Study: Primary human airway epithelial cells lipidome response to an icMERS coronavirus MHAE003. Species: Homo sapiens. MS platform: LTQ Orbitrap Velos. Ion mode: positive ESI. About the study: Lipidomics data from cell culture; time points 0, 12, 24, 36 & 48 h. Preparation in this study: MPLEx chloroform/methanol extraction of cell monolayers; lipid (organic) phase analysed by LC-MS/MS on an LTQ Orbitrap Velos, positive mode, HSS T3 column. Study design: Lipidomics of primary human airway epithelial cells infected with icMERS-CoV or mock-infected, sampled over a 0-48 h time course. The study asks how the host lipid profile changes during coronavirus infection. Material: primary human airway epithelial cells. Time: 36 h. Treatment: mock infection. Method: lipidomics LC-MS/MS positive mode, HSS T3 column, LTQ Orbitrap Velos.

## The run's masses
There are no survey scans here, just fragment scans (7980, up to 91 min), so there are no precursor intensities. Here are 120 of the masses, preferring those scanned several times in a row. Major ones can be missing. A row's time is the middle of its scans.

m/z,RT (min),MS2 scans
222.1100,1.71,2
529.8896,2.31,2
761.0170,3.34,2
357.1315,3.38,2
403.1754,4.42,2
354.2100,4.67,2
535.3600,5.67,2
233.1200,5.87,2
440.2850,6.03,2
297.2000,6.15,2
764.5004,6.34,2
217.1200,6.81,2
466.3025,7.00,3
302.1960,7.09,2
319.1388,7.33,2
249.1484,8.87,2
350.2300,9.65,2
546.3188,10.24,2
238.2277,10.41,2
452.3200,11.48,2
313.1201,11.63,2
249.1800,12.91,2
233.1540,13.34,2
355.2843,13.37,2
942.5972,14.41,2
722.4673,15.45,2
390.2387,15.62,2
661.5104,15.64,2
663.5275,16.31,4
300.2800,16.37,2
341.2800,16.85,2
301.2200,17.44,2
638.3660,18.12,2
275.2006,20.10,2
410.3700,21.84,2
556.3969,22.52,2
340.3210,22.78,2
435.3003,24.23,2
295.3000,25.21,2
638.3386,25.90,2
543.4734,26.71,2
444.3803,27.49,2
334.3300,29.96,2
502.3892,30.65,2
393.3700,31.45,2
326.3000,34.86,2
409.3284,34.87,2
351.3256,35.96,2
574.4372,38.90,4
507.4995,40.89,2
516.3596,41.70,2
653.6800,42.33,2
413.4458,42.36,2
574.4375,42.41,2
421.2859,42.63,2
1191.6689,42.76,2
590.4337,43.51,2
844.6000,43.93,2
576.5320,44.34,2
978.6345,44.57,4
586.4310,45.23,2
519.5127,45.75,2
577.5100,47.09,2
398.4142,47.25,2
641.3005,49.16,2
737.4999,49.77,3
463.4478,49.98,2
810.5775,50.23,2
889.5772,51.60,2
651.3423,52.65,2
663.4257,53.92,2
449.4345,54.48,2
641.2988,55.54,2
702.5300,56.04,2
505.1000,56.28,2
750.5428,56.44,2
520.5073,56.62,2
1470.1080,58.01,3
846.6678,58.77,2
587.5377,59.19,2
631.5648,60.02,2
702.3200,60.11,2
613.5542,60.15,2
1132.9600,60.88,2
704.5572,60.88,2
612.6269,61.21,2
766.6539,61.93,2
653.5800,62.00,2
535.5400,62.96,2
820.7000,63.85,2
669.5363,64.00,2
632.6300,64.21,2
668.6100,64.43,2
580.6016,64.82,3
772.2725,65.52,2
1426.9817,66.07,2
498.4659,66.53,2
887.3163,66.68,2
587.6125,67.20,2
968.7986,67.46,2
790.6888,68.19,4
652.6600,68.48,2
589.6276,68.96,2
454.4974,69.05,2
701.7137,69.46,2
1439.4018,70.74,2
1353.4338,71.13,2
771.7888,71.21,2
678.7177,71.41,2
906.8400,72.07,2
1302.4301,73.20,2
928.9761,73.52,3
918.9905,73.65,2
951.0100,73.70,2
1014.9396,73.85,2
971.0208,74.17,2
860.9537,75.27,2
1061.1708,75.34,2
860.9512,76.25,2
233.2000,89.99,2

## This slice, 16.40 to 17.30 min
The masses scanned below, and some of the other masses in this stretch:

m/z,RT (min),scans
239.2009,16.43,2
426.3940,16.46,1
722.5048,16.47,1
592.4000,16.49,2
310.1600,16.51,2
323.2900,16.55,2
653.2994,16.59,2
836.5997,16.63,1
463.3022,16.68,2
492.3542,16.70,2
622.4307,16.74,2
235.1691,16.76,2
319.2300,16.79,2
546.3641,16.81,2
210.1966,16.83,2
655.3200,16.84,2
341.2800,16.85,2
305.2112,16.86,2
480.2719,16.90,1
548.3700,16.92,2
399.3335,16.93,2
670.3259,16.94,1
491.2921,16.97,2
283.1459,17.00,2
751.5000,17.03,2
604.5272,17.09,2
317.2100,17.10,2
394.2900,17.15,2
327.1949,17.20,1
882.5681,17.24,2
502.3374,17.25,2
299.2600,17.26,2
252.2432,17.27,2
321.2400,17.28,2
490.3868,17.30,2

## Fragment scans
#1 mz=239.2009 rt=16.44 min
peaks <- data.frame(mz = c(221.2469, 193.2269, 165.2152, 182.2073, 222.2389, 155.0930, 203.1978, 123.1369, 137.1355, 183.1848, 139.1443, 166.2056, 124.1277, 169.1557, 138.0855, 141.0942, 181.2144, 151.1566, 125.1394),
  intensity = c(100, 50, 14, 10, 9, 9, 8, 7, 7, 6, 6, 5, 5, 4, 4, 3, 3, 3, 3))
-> Ion formula probably C15H27O2+. This scan alone may not settle the call. Some main peaks are unassigned, so the spectrum may be mixed.

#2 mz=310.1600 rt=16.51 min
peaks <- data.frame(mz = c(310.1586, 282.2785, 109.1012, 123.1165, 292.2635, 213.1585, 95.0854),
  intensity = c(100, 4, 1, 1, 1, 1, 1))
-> Small ions: 123.1165 C9H15+, 109.1012 C8H13+, 95.0854 C7H11+. Formula: undetermined. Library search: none.

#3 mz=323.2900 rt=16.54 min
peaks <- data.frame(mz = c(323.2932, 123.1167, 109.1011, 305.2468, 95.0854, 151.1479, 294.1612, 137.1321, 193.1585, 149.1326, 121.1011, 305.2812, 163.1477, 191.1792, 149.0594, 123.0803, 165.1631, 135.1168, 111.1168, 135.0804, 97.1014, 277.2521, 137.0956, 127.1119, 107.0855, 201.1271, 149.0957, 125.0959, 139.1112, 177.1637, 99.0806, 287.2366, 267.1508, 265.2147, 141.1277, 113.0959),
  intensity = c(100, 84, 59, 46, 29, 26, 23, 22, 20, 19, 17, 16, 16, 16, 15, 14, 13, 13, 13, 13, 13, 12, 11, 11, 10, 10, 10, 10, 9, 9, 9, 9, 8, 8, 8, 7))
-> Mass differences fit H2O to 305.2812. Small ions: 123.1167 C9H15+, 121.1011 C9H13+, 111.1168 C8H15+, 109.1011 C8H13+, 95.0854 C7H11+. Formula: undetermined. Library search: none.

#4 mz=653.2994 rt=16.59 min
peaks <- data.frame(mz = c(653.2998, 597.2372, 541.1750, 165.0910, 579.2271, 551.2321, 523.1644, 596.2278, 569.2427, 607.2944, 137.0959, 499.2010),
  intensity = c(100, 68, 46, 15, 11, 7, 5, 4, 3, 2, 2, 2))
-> Mass differences fit C4H8 to 597.2372. Candidate ion formulas, none certain: C29H49O16+ 0.84; C34H45N4O7S+ 0.12. If right, neutral C29H48O16, [M+H]+. Assuming C29H49O16+: fragment formulas: 597.2372 C25H41O16+, 541.1750 C21H33O16+. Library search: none.

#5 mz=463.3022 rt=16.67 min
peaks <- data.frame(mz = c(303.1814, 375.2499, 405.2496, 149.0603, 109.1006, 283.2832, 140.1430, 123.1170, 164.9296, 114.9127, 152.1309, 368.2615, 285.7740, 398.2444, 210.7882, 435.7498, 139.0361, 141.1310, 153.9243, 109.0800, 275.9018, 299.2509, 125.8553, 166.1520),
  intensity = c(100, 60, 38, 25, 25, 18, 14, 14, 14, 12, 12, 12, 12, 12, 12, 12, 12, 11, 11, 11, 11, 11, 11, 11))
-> Small ions: 140.1430 C9H18N+, 123.1170 C9H15+, 109.1006 C8H13+. Formula: undetermined. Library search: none.

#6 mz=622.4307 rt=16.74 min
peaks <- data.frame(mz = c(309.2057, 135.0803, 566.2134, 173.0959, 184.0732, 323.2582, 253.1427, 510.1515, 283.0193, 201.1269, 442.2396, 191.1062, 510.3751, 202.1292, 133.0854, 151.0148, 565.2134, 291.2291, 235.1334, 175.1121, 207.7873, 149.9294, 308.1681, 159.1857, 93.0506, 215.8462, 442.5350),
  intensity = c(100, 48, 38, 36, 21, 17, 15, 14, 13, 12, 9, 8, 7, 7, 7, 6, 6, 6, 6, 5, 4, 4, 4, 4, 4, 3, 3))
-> Peaks explained: 309.2057 C18H29O4+, 173.0959 C12H13O+, 135.0803 C9H11O+. Ion C35H60NO8+, likely [M+NH4]+ of C35H56O8; structure open. Estimated probability 0.89. Class: Benzene and substituted derivatives.

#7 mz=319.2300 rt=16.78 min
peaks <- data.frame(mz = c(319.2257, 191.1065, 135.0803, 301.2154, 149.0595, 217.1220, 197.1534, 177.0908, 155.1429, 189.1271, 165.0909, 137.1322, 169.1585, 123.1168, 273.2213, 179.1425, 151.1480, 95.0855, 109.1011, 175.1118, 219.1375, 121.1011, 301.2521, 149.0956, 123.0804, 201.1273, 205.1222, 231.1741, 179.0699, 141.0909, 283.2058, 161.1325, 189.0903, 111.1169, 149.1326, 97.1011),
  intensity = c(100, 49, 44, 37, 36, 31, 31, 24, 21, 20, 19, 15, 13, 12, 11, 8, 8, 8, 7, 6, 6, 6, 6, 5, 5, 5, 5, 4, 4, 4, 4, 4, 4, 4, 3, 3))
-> Small ions: 111.1169 C8H15+, 109.1011 C8H13+, 97.1011 C7H13+, 95.0855 C7H11+. Formula: undetermined. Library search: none.

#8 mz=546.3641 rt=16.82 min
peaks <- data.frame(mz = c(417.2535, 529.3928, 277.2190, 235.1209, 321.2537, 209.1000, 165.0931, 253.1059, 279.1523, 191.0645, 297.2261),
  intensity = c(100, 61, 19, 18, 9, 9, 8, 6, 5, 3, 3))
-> Ion formula C28H52NO9+; adduct and structure open. This scan alone may not settle the call. Some main peaks are unassigned, so the spectrum may be mixed.

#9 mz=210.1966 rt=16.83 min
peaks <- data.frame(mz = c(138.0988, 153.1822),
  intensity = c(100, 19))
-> Ion formula C12H24N3+; adduct and structure open. This scan alone may not settle the call. Some main peaks are unassigned, so the spectrum may be mixed.

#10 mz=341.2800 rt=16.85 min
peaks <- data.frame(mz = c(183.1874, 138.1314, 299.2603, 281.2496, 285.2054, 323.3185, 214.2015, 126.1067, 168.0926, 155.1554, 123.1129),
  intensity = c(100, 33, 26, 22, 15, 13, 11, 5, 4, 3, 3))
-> Ion formula probably C19H37N2O3+. This scan alone may not settle the call. Some main peaks are unassigned, so the spectrum may be mixed.

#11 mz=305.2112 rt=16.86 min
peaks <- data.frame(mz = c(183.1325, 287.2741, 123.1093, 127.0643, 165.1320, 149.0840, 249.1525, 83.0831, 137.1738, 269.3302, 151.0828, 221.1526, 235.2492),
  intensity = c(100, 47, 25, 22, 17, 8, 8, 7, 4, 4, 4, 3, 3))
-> Ion formula C19H29O3+; adduct and structure open. This scan alone may not settle the call. Some main peaks are unassigned, so the spectrum may be mixed.

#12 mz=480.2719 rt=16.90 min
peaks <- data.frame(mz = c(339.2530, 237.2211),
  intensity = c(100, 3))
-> Ion formula C22H43NO8P+; adduct and structure open. Estimated probability 0.95. Class: Glycerophospholipids.

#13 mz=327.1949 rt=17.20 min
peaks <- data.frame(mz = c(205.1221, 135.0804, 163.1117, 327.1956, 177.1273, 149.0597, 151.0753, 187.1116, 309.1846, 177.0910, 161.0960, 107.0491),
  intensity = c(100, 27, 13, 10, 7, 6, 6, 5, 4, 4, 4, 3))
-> Peaks explained: 205.1221 C13H17O2+, 177.1273 C12H17O+, 163.1117 C11H15O+, 151.0753 C9H11O2+, 149.0597 C9H9O2+, 135.0804 C9H11O+. Ion formula C21H27O3+; adduct and structure open. Estimated probability 0.99.

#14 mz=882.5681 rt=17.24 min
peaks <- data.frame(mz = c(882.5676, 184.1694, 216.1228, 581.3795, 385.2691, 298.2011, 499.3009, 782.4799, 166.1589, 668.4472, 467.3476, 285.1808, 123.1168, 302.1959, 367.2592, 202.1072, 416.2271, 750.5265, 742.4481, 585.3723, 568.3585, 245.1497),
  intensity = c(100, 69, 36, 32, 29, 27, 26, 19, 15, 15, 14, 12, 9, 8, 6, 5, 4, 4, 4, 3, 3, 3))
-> Small ions: 166.1589 C11H20N+, 123.1168 C9H15+. Formula: undetermined. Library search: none.

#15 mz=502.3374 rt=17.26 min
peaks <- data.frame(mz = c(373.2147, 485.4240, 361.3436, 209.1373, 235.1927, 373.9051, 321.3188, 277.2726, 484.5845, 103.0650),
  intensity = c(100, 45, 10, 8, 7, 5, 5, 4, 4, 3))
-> Ion formula C26H48NO8+; adduct and structure open. This scan alone may not settle the call. Some main peaks are unassigned, so the spectrum may be mixed.

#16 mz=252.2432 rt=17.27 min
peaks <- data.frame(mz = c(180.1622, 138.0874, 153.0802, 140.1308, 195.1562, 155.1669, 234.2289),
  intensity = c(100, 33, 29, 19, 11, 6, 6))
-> Ion C15H30N3+, likely [M+H]+ of C15H29N3; structure open. This scan alone may not settle the call. Estimated probability 0.91.

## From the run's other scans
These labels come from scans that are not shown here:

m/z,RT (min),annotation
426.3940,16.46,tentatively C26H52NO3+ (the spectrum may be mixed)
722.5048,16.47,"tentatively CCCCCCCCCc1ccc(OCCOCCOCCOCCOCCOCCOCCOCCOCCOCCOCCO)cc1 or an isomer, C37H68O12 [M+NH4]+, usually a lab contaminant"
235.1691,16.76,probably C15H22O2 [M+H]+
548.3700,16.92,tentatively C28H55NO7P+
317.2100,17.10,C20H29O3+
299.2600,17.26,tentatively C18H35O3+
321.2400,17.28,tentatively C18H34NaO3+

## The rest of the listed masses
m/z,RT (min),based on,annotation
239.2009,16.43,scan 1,tentatively C15H27O2+ (the spectrum may be mixed)
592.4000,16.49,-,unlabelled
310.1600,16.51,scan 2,unlabelled
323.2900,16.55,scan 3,unlabelled
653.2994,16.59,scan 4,unlabelled
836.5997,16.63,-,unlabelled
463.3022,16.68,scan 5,unlabelled
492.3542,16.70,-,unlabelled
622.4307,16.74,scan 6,probably C35H56O8 [M+NH4]+
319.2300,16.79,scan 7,unlabelled
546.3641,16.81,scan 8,"probably C28H52NO9+ (the spectrum may be mixed), in a PEG-type series, so probably a contaminant"
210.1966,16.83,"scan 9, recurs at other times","probably C12H24N3+ (the spectrum may be mixed) (perhaps background, or a peak's tail)"
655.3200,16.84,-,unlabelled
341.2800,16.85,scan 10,tentatively C19H37N2O3+ (the spectrum may be mixed)
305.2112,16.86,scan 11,probably C19H29O3+ (the spectrum may be mixed)
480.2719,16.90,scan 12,C22H43NO8P+
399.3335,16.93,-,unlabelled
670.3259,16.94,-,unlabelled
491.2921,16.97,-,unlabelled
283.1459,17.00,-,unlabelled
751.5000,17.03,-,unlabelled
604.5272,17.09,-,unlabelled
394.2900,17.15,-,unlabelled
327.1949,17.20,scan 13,C21H27O3+
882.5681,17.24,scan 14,unlabelled
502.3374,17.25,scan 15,probably C26H48NO8+ (the spectrum may be mixed)
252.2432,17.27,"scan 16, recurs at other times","probably C15H29N3 [M+H]+ (perhaps background, or a peak's tail)"
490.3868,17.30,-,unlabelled